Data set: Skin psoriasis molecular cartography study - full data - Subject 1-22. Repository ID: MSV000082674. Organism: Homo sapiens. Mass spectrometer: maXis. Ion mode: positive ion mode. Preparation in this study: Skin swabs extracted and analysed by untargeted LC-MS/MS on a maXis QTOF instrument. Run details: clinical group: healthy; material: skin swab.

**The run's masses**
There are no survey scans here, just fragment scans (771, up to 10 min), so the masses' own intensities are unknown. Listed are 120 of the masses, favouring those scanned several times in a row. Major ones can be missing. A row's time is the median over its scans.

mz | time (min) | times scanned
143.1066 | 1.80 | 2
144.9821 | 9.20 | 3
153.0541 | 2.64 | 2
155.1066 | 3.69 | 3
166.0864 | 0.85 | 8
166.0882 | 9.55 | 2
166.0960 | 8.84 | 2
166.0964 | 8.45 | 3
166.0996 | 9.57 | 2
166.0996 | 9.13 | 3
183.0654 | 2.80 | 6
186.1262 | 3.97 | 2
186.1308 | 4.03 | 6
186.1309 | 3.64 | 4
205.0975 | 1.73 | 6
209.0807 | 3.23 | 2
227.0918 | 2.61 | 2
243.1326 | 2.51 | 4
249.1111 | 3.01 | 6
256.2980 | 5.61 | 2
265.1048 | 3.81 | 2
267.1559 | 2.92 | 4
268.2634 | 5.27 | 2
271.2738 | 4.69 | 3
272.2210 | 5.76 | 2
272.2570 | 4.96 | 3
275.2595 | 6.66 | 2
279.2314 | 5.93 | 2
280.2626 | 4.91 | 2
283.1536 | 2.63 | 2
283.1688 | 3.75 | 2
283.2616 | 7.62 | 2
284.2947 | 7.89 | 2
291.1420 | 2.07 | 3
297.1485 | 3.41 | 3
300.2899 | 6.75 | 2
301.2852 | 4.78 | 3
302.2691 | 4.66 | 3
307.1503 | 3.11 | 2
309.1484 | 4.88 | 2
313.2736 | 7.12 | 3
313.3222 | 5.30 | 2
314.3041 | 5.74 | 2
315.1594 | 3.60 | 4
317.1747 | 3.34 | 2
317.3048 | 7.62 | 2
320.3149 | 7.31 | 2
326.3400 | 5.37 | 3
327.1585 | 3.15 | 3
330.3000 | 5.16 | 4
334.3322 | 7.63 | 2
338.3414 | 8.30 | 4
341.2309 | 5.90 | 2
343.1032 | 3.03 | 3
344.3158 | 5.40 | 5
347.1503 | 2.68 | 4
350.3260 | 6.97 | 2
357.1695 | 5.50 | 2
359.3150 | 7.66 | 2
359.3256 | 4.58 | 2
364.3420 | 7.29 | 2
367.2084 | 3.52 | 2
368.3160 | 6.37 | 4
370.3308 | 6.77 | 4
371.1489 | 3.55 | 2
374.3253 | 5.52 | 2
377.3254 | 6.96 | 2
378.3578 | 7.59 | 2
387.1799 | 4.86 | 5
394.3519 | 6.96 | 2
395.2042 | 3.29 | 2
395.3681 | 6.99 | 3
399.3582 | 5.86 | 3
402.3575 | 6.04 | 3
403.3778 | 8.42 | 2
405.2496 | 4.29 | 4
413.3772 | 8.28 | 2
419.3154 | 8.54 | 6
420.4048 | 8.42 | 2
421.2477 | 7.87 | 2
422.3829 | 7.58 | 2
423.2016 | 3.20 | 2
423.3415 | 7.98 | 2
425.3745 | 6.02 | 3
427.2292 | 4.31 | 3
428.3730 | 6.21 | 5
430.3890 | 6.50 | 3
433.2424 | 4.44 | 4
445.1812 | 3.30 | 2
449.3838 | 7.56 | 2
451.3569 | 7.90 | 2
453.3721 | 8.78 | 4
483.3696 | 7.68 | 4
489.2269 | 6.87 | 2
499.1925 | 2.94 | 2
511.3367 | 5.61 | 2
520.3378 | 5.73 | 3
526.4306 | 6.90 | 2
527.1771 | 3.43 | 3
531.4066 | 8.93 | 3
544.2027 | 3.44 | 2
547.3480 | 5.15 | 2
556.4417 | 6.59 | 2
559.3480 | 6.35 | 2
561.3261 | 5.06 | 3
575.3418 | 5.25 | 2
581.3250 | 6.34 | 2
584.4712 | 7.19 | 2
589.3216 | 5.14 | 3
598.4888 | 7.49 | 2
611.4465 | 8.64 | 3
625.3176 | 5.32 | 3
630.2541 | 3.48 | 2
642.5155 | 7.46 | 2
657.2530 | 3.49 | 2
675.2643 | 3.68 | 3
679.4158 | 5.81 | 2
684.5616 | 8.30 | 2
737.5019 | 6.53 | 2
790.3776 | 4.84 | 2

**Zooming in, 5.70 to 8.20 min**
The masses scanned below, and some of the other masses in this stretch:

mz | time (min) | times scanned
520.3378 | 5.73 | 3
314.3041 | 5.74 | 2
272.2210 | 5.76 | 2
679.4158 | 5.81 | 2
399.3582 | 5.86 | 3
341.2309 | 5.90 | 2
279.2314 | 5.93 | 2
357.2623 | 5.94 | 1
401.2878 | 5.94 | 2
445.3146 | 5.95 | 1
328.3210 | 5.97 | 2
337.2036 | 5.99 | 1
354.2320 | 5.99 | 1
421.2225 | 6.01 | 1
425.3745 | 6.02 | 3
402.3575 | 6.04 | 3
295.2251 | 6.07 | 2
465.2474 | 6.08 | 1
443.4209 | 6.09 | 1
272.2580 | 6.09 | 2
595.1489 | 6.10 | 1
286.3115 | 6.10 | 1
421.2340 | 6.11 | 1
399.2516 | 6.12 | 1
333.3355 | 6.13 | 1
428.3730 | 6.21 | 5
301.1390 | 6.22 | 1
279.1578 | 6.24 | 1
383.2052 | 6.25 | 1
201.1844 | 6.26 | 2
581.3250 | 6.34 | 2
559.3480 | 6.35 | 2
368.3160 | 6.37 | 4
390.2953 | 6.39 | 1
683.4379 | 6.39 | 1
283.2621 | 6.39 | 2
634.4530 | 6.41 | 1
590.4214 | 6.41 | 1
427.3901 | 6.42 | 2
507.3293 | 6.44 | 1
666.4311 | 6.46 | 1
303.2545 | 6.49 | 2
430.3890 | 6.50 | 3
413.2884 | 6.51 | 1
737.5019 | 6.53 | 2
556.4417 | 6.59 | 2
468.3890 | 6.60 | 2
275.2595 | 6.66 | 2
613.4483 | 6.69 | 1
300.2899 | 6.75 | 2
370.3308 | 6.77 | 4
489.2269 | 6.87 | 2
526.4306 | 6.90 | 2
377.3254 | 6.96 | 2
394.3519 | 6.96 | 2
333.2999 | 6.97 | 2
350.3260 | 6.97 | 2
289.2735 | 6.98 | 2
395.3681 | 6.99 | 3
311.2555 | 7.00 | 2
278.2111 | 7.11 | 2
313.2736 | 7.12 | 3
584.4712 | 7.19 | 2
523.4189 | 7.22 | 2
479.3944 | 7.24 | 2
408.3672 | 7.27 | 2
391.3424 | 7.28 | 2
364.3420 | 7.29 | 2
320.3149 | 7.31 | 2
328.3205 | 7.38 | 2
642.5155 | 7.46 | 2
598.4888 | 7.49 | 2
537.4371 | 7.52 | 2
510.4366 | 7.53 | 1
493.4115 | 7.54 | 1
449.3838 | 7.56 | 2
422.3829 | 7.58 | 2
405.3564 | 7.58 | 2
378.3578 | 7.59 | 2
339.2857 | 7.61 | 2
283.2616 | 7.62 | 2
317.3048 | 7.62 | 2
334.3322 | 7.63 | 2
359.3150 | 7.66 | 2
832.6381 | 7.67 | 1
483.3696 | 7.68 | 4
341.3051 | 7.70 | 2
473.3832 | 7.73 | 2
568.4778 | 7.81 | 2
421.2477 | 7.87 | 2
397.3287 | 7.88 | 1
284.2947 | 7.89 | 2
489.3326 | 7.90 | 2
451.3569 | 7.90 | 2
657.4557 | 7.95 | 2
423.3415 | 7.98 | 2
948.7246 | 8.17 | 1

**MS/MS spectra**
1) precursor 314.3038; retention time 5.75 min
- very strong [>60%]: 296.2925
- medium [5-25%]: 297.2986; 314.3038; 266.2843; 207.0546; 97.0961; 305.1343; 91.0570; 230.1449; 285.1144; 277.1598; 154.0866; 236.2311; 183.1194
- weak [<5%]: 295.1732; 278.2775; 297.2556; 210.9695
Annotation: Ion formula C19H40NO2+; adduct and structure open. This scan alone may not settle the call. Estimated probability 0.94.
Assigned peaks:
  266.2843: C18H36N+ (loss of CH4O2)
  296.2925: C19H38NO+ (loss of H2O)
  314.3038: precursor

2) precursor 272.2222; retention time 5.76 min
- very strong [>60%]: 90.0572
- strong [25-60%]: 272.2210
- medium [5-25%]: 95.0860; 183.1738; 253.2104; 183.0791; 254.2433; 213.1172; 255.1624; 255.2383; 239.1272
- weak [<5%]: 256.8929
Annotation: Ion formula C15H30NO3+; adduct and structure open. This scan alone may not settle the call. Much of the strong signal is not assigned to this ion.

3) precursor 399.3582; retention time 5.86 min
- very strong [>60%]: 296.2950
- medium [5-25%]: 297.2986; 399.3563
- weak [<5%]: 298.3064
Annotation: [M+H]+ of C23H46N2O3; probably pendecamaine, CCCCCCCCCCCCCCCC(=O)NCCC[N+](C)(C)CC(=O)[O-] or a near isomer. Estimated probability 0.80. Class: Carboxylic acids and derivatives.
Assigned peaks:
  296.2950: C19H38NO+
  399.3563: precursor

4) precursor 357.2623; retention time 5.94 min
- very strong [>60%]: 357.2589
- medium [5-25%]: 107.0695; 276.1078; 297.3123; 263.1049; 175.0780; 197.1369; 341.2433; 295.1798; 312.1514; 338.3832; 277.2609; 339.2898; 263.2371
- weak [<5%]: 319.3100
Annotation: Ion formula C18H38NaO5+; adduct and structure open. This ion alone may not settle the call.

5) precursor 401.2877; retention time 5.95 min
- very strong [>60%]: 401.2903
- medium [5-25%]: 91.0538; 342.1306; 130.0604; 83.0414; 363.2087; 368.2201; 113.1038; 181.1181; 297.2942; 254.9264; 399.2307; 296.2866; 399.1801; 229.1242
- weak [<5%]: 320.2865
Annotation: Ion formula probably C20H42NaO6+. This ion alone may not settle the call.

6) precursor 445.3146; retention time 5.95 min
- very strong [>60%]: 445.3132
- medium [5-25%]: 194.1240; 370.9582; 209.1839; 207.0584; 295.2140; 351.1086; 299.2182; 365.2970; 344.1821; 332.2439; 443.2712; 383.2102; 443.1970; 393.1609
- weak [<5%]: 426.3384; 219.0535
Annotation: Ion formula C22H46NaO7+; adduct and structure open. This ion alone may not settle the call.

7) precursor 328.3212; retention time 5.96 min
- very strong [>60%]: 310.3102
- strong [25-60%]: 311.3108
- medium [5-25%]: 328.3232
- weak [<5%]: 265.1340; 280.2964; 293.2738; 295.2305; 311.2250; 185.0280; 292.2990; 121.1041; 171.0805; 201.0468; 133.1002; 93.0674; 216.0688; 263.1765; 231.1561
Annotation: C20H42NO2+; most likely C20H41NO2 as [M+H]+. No structure assigned. Estimated probability 0.72.
Assigned peaks:
  310.3102: C20H40NO+ (loss of H2O)
  328.3232: precursor

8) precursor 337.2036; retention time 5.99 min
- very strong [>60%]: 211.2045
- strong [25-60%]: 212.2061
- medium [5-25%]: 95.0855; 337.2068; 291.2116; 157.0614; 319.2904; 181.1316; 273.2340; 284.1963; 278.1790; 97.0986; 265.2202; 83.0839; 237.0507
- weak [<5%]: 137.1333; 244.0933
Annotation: C16H33O5S+; most likely C16H32O5S as [M+H]+. No structure assigned. This scan alone may not settle the call. Estimated probability 0.91.
Ranked candidates for C16H32O5S [M+H]+:
  2-tetradecanoyloxyethanesulfonic acid, CCCCCCCCCCCCCC(=O)OCCS(=O)(=O)O: 0.21
  none of these: 0.79
Assigned peaks:
  95.0855: C7H11+
  137.1333: C10H17+
  211.2045: C14H27O+
  337.2068: precursor

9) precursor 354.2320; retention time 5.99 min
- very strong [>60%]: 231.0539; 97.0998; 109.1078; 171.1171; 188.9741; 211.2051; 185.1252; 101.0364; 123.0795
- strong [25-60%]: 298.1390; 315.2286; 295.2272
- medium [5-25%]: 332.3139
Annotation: Low-mass fragments fit 97.0998 C7H13+.

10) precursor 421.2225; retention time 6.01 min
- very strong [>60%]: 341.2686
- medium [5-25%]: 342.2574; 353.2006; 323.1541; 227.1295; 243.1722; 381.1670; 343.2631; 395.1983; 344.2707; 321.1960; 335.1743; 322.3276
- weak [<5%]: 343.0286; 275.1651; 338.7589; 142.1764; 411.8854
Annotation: C18H38NaO7S+; most likely C18H38O7S as [M+Na]+. No structure assigned. Estimated probability 0.92. Class: Organic sulfuric acids and derivatives. This scan alone may not settle the call.
Ranked candidates for C18H38O7S [M+Na]+:
  2-[2-(2-dodecoxyethoxy)ethoxy]ethyl hydrogen sulfate, CCCCCCCCCCCCOCCOCCOCCOS(=O)(=O)O: 0.41
  none of these: 0.59
Assigned peaks:
  275.1651: C14H27O3S+
  323.1541: C14H27O6S+
  341.2686: C18H38NaO4+ (loss of SO3)
  353.2006: C16H33O6S+ (loss of C2H5NaO)

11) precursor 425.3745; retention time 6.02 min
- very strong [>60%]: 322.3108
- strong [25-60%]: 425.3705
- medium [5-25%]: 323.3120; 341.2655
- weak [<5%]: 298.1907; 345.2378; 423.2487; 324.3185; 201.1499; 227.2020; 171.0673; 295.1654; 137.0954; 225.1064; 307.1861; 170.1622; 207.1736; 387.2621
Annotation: [M+H]+ of C25H48N2O3; a weak lead is CCCCCCCCC=CCCCCCCCC(=O)NCCC[N+](C)(C)CC(=O)[O-] or something close to it. Estimated probability 0.65.
Assigned peaks:
  322.3108: C21H40NO+
  425.3705: precursor

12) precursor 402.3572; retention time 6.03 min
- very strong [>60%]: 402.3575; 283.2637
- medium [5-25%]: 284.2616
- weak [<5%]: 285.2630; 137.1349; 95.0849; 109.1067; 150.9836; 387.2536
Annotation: Ion formula probably C23H48NO4+. This scan alone may not settle the call. Estimated probability 0.88.
Assigned peaks:
  283.2637: C18H35O2+
  402.3575: precursor

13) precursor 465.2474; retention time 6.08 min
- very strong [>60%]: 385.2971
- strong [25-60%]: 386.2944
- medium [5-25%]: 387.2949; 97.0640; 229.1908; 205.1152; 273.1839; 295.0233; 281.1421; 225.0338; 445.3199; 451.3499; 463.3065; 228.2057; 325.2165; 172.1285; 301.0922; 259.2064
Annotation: Ion formula probably C20H42NaO8S+. This scan alone may not settle the call. Much of the strong signal is not assigned to this ion.

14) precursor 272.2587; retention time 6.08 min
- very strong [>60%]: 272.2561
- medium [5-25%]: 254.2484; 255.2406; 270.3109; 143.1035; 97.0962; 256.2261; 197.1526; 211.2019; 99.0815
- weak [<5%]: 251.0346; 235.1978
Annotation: Ion formula C16H34NO2+; adduct and structure open.

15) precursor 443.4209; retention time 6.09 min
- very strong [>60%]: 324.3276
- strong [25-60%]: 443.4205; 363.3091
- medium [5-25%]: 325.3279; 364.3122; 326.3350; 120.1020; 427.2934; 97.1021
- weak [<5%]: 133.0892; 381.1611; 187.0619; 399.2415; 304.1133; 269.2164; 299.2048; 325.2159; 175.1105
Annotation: Ion formula probably C26H55N2O3+. Estimated probability 0.81. Class: Fatty Acyls.
Ranked candidates for C26H55N2O3 [M]+:
  CCCCCCCCCCCCCCCCCC(=O)NCCC[N+](C)(C)CC(O)CO: 0.49
  none of these: 0.51
Assigned peaks:
  97.1021: C7H13+
  120.1020: C5H14NO2+
  324.3276: C21H42NO+
  443.4205: precursor

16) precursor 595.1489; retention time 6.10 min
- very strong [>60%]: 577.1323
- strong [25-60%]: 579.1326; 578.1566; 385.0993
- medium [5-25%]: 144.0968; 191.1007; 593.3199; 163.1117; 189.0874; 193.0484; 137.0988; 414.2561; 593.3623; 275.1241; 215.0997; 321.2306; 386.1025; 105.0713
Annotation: Ion formula probably C30H27O13+. This scan alone may not settle the call. Much of the strong signal is not assigned to this ion.

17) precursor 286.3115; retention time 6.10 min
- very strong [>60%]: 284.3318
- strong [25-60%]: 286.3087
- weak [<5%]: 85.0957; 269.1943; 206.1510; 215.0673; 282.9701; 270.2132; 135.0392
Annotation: Ion formula C18H40NO+; adduct and structure open. This scan alone may not settle the call.

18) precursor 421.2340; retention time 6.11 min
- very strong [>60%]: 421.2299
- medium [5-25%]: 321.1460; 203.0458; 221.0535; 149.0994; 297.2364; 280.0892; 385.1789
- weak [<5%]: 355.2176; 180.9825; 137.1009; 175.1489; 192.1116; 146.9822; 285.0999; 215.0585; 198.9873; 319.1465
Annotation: Ion formula C18H39NaO7P+; adduct and structure open.

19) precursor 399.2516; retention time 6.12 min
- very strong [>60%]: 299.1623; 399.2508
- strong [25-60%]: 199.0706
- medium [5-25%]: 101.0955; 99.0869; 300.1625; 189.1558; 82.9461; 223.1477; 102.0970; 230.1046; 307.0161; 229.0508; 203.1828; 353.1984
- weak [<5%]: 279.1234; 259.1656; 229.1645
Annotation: [M+H]+ of C18H39O7P, probably Tri(butoxyethyl)phosphate, CCCCOCCOP(=O)(OCCOCCCC)OCCOCCCC. Estimated probability 0.89. Class: Organic phosphoric acids and derivatives. This scan alone may not settle the call.
Ranked candidates for C18H39O7P [M+H]+:
  Tri(butoxyethyl)phosphate, CCCCOCCOP(=O)(OCCOCCCC)OCCOCCCC: 0.89
  none of these: 0.11
Assigned peaks:
  101.0955: C6H13O+ (*CCOCCCC)
  299.1623: C12H28O6P+ (*OP(=O)(OCCOCCCC)OCCOCCCC)

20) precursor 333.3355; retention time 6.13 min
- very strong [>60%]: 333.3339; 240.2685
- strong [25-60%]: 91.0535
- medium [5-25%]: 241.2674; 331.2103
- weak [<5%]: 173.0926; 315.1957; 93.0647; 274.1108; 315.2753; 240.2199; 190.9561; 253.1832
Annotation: [M]+ of C23H42N; probably Benzyl-dimethyl-tetradecylammonium, CCCCCCCCCCCCCC[N+](C)(C)Cc1ccccc1 or a near isomer. Estimated probability 0.89. Class: Benzene and substituted derivatives. The selected precursor is its M+1 isotope peak.

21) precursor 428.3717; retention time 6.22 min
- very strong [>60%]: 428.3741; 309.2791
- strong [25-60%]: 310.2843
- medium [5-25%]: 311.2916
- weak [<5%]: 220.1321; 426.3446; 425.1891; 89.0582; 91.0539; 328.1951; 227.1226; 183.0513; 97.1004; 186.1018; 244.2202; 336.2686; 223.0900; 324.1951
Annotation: C25H50NO4+; most likely C25H50NO4 as [M]+. No structure assigned. Estimated probability 0.78.
Ranked candidates for C25H50NO4 [M]+:
  CCCCCCCCC=CCCCCCCCC(=O)OCC[N+](C)(CCO)CCO: 0.38
  none of these: 0.62
Assigned peaks:
  91.0539: C7H7+
  309.2791: C20H37O2+
  428.3741: precursor

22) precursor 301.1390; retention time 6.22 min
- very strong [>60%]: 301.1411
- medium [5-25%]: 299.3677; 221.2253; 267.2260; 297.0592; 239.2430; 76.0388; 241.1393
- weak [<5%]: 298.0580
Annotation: Ion formula probably C16H22NaO4+. This scan alone may not settle the call.

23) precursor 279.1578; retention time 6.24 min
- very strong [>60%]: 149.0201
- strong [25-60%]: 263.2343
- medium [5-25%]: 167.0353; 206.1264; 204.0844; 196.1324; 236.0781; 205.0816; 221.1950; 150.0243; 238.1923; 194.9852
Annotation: C16H23O4+; most likely C16H22O4 as [M+H]+. No structure assigned. Much of the strong signal is not assigned to this ion.

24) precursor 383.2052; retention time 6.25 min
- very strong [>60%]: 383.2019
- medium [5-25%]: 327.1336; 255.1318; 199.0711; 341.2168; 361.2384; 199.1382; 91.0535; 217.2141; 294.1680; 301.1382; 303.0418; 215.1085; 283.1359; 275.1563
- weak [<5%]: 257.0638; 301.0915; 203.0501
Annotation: Ion formula probably C18H32NaO7+. This scan alone may not settle the call.

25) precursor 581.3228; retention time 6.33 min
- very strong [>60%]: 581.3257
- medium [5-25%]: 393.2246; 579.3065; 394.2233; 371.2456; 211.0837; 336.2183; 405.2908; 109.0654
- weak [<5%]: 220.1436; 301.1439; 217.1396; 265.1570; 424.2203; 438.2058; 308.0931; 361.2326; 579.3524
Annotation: Mass differences fit C6H8O6 to 405.2908. Low-mass fragments fit 109.0654 C7H9O+.

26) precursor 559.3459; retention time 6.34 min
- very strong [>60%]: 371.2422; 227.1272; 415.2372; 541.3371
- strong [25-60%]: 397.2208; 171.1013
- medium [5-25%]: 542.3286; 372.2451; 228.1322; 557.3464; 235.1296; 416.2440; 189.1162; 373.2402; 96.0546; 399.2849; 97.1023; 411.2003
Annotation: Ion formula probably C29H51O10+.
Assigned peaks:
  171.1013: C9H15O3+
  227.1272: C12H19O4+
  371.2422: C20H35O6+
  397.2208: C21H33O7+
  541.3371: C29H49O9+ (loss of H2O)

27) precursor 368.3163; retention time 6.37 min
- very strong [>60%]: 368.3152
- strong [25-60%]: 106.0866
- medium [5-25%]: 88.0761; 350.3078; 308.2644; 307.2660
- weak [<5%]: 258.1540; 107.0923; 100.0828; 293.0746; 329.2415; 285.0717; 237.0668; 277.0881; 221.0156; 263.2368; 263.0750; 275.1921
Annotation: Likely the lipid FA 18:2 amide of diethanolamine (C22H41NO3, [M+H]+). Estimated probability 0.75.
Assigned peaks:
  88.0761: C4H10NO+
  106.0866: C4H12NO2+
  263.2368: C18H31O+
  368.3152: precursor

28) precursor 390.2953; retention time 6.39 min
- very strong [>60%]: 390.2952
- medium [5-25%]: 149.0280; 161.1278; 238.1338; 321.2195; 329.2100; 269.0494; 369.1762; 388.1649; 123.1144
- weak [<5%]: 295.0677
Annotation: Comes out with scan 27, and the two masses fit one molecule, C22H41NO3, as [M+H]+ there and [M+Na]+ here. The ion is then C22H41NNaO3+.

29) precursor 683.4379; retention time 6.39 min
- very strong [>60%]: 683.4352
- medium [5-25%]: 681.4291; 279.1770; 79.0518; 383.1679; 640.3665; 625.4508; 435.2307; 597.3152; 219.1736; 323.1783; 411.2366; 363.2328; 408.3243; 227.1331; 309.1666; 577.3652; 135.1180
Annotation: Ion formula probably C35H64NaO11+. This ion alone may not settle the call.

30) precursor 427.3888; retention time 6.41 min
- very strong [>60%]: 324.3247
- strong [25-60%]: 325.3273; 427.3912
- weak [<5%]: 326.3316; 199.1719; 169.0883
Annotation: [M+H]+ of C25H50N2O3; a weak lead is carboxymethyl-dimethyl-[3-(octadecanoylamino)propyl]azanium, CCCCCCCCCCCCCCCCCC(=O)NCCC[N+](C)(C)CC(=O)[O-] or something close to it. This scan alone may not settle the call. Estimated probability 0.55.
Assigned peaks:
  324.3247: C21H42NO+
  427.3912: precursor

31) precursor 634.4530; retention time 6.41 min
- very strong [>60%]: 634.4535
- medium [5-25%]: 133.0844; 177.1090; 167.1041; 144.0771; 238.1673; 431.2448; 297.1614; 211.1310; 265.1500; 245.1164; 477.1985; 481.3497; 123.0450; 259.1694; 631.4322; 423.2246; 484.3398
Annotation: Ion formula probably C33H64NO10+. This scan alone may not settle the call.

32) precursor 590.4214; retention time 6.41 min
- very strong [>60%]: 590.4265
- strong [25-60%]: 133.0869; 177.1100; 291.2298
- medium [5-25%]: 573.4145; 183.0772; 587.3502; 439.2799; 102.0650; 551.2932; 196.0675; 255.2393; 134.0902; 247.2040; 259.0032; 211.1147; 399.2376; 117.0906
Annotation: Ion formula probably C31H60NO9+. This scan alone may not settle the call.

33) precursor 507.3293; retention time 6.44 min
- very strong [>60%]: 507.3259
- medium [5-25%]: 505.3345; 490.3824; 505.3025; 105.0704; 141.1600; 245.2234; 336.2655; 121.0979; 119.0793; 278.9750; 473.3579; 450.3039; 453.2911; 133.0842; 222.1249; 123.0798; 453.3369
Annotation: Ion formula probably C27H48NaO7+. This ion alone may not settle the call.

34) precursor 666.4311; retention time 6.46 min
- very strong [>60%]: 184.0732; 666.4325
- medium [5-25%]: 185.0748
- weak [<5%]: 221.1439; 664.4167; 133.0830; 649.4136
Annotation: Likely the lipid PC 25:1;O2 (C33H64NO10P, [M+H]+). Estimated probability 0.81.
Assigned peaks:
  184.0732: C5H15NO4P+
  666.4325: precursor

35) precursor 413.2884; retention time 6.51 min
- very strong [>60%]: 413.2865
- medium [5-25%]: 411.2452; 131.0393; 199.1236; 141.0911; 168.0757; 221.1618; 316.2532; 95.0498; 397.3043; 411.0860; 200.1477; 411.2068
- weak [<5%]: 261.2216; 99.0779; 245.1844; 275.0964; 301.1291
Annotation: Low-mass fragments fit 95.0498 C6H7O+.

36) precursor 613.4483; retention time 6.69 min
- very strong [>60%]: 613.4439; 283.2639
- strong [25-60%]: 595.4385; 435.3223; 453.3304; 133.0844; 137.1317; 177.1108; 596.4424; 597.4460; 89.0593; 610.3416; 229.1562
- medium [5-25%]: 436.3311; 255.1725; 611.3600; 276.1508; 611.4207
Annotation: Mass differences fit H2O to 595.4385. Low-mass fragments fit 89.0593 C4H9O2+. Commonly read as 89.0593 (polyethylene glycol unit), though other structures fit.

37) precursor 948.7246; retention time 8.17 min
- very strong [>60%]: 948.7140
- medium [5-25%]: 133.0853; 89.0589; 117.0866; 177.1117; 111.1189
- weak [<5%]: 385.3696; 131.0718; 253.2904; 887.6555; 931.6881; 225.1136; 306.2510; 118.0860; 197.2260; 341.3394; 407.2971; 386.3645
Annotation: Low-mass fragments fit 118.0860 C5H12NO2+, 89.0589 C4H9O2+. Commonly read as 89.0589 (polyethylene glycol unit), though other structures fit.

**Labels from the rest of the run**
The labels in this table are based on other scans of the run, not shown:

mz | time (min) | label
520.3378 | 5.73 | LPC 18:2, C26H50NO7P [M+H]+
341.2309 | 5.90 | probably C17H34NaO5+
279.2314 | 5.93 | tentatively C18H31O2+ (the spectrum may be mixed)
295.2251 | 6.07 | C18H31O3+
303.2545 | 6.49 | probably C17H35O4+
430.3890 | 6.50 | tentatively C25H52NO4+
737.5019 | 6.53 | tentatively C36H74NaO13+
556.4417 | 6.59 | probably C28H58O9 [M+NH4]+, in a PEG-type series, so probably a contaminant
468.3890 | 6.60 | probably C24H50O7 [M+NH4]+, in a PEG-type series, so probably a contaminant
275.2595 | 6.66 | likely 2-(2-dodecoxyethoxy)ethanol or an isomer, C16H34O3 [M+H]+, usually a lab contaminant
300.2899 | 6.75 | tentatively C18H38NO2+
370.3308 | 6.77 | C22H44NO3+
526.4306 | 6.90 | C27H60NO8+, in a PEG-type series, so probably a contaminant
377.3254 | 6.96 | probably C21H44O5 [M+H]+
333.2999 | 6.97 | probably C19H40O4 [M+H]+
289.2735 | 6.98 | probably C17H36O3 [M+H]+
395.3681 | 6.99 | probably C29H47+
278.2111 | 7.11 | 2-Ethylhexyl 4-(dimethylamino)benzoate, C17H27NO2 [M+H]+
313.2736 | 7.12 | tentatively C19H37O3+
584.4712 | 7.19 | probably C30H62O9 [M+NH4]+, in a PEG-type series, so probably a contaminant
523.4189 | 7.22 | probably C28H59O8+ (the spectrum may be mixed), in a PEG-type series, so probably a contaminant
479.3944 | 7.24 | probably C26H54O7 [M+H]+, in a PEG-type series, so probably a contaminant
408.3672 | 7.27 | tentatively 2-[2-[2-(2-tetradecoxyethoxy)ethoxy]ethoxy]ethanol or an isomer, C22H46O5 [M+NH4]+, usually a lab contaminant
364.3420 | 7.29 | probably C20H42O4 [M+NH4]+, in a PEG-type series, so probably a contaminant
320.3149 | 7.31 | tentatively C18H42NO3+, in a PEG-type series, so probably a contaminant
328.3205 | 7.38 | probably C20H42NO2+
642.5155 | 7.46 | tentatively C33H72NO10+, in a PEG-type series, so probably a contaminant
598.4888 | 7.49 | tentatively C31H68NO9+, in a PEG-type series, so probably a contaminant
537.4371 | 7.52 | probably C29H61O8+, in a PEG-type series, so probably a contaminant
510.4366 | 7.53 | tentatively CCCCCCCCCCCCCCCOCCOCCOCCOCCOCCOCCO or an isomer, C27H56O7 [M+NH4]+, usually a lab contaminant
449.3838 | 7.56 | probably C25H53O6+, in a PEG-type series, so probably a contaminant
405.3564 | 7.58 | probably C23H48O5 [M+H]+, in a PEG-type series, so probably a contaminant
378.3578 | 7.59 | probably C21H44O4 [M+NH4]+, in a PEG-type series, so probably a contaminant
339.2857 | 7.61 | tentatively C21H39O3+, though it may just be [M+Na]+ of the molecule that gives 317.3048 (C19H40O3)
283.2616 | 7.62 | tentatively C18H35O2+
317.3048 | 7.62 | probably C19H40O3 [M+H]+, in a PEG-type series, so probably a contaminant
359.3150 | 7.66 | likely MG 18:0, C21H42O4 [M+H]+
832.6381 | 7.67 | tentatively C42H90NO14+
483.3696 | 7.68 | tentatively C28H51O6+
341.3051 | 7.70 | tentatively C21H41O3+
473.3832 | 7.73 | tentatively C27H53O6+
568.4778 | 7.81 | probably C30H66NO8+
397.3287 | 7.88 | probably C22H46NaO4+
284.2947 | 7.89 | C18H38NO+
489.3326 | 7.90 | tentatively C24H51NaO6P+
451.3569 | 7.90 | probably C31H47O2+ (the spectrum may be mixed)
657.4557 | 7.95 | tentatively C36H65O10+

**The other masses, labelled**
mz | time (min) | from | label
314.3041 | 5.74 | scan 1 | probably C19H40NO2+
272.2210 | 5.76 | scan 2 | probably C15H30NO3+ (the spectrum may be mixed)
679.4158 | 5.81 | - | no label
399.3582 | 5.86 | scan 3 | likely pendecamaine or an isomer, C23H46N2O3 [M+H]+, usually a lab contaminant
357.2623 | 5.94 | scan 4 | probably C18H38NaO5+
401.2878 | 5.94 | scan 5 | tentatively C20H42NaO6+
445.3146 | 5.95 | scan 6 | probably C22H46NaO7+
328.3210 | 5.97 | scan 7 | probably C20H41NO2 [M+H]+
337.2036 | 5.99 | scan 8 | probably C16H32O5S [M+H]+
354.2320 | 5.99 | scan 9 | no label
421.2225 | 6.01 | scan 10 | probably C18H38O7S [M+Na]+
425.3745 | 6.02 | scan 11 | tentatively CCCCCCCCC=CCCCCCCCC(=O)NCCC[N+](C)(C)CC(=O)[O-] or an isomer, C25H48N2O3 [M+H]+, usually a lab contaminant
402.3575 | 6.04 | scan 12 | tentatively C23H48NO4+
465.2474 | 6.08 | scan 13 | tentatively C20H42NaO8S+ (the spectrum may be mixed)
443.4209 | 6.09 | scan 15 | tentatively C26H55N2O3+
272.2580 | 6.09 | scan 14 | probably C16H34NO2+
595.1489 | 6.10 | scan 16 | tentatively C30H27O13+ (the spectrum may be mixed)
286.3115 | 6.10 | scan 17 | probably C18H40NO+
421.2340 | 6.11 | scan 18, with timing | probably [M+Na]+ of the molecule that gives 399.2516 (likely Tri(butoxyethyl)phosphate), usually a lab contaminant
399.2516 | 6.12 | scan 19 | likely Tri(butoxyethyl)phosphate, C18H39O7P [M+H]+, usually a lab contaminant
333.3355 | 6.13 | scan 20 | perhaps an isotope peak of C23H42N+
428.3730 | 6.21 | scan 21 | probably C25H50NO4 [M]+
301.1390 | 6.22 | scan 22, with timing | probably [M+Na]+ of the molecule that gives 279.1578 (C16H22O4)
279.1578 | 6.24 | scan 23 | probably C16H22O4 [M+H]+ (the spectrum may be mixed)
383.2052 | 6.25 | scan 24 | tentatively C18H32NaO7+
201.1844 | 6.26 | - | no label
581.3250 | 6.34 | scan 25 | no label
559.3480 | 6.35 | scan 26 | tentatively C29H51O10+
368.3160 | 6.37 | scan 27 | likely FA 18:2 amide of diethanolamine, C22H41NO3 [M+H]+, usually a lab contaminant
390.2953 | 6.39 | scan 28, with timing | probably [M+Na]+ of the molecule that gives 368.3160 (likely FA 18:2 amide of diethanolamine), usually a lab contaminant
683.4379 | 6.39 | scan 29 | tentatively C35H64NaO11+
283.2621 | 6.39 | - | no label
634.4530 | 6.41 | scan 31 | tentatively C33H64NO10+
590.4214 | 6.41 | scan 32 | tentatively C31H60NO9+
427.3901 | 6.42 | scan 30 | tentatively carboxymethyl-dimethyl-[3-(octadecanoylamino)propyl]azanium or an isomer, C25H50N2O3 [M+H]+, usually a lab contaminant
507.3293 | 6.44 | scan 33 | tentatively C27H48NaO7+
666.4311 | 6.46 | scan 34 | likely PC 25:1;O2, C33H64NO10P [M+H]+
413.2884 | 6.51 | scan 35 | no label
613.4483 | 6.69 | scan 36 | no label
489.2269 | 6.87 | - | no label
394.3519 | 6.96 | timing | probably [M+NH4]+ of the molecule that gives 377.3254 (C21H44O5)
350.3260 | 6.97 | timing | probably [M+NH4]+ of the molecule that gives 333.2999 (C19H40O4)
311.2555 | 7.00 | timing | probably [M+Na]+ of the molecule that gives 289.2735 (C17H36O3)
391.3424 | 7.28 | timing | probably [M+H]+ of the molecule that gives 408.3672 (C22H46O5), usually a lab contaminant
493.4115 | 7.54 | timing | probably [M+H]+ of the molecule that gives 510.4366 (tentatively CCCCCCCCCCCCCCCOCCOCCOCCOCCOCCOCCO or an isomer), usually a lab contaminant
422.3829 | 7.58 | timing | probably [M+NH4]+ of the molecule that gives 405.3564 (C23H48O5), in a PEG-type series, so probably a contaminant
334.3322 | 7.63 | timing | probably [M+NH4]+ of the molecule that gives 317.3048 (C19H40O3), in a PEG-type series, so probably a contaminant
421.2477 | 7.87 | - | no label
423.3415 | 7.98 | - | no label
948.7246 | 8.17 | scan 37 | no label

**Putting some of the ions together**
- At 6.12 min, 2 masses probably come from one molecule, likely Tri(butoxyethyl)phosphate (C18H39O7P), usually a lab contaminant: 399.2516 [M+H]+ and 421.2340 [M+Na]+.
- At 6.24 min, 2 masses probably come from one molecule, C16H22O4: 279.1578 [M+H]+ and 301.1390 [M+Na]+.
- At 6.37 min, 2 masses probably come from one molecule, likely FA 18:2 amide of diethanolamine (C22H41NO3), usually a lab contaminant: 368.3160 [M+H]+ and 390.2953 [M+Na]+.
- At 6.96 min, 2 masses probably come from one molecule, C21H44O5: 377.3254 [M+H]+ and 394.3519 [M+NH4]+.
- At 6.97 min, 2 masses probably come from one molecule, C19H40O4: 333.2999 [M+H]+ and 350.3260 [M+NH4]+.
- At 6.98 min, 2 masses probably come from one molecule, C17H36O3: 289.2735 [M+H]+ and 311.2555 [M+Na]+.
- At 7.27 min, 2 masses probably come from one molecule, tentatively 2-[2-[2-(2-tetradecoxyethoxy)ethoxy]ethoxy]ethanol or an isomer (C22H46O5), usually a lab contaminant: 408.3672 [M+NH4]+ and 391.3424 [M+H]+.
- At 7.53 min, 2 masses probably come from one molecule, tentatively CCCCCCCCCCCCCCCOCCOCCOCCOCCOCCOCCO or an isomer (C27H56O7), usually a lab contaminant: 510.4366 [M+NH4]+ and 493.4115 [M+H]+.
- At 7.58 min, 2 masses probably come from one molecule, C23H48O5, in a PEG-type series, so probably a contaminant: 405.3564 [M+H]+ and 422.3829 [M+NH4]+.
- At 7.62 min, 2 masses probably come from one molecule, C19H40O3, in a PEG-type series, so probably a contaminant: 317.3048 [M+H]+ and 334.3322 [M+NH4]+.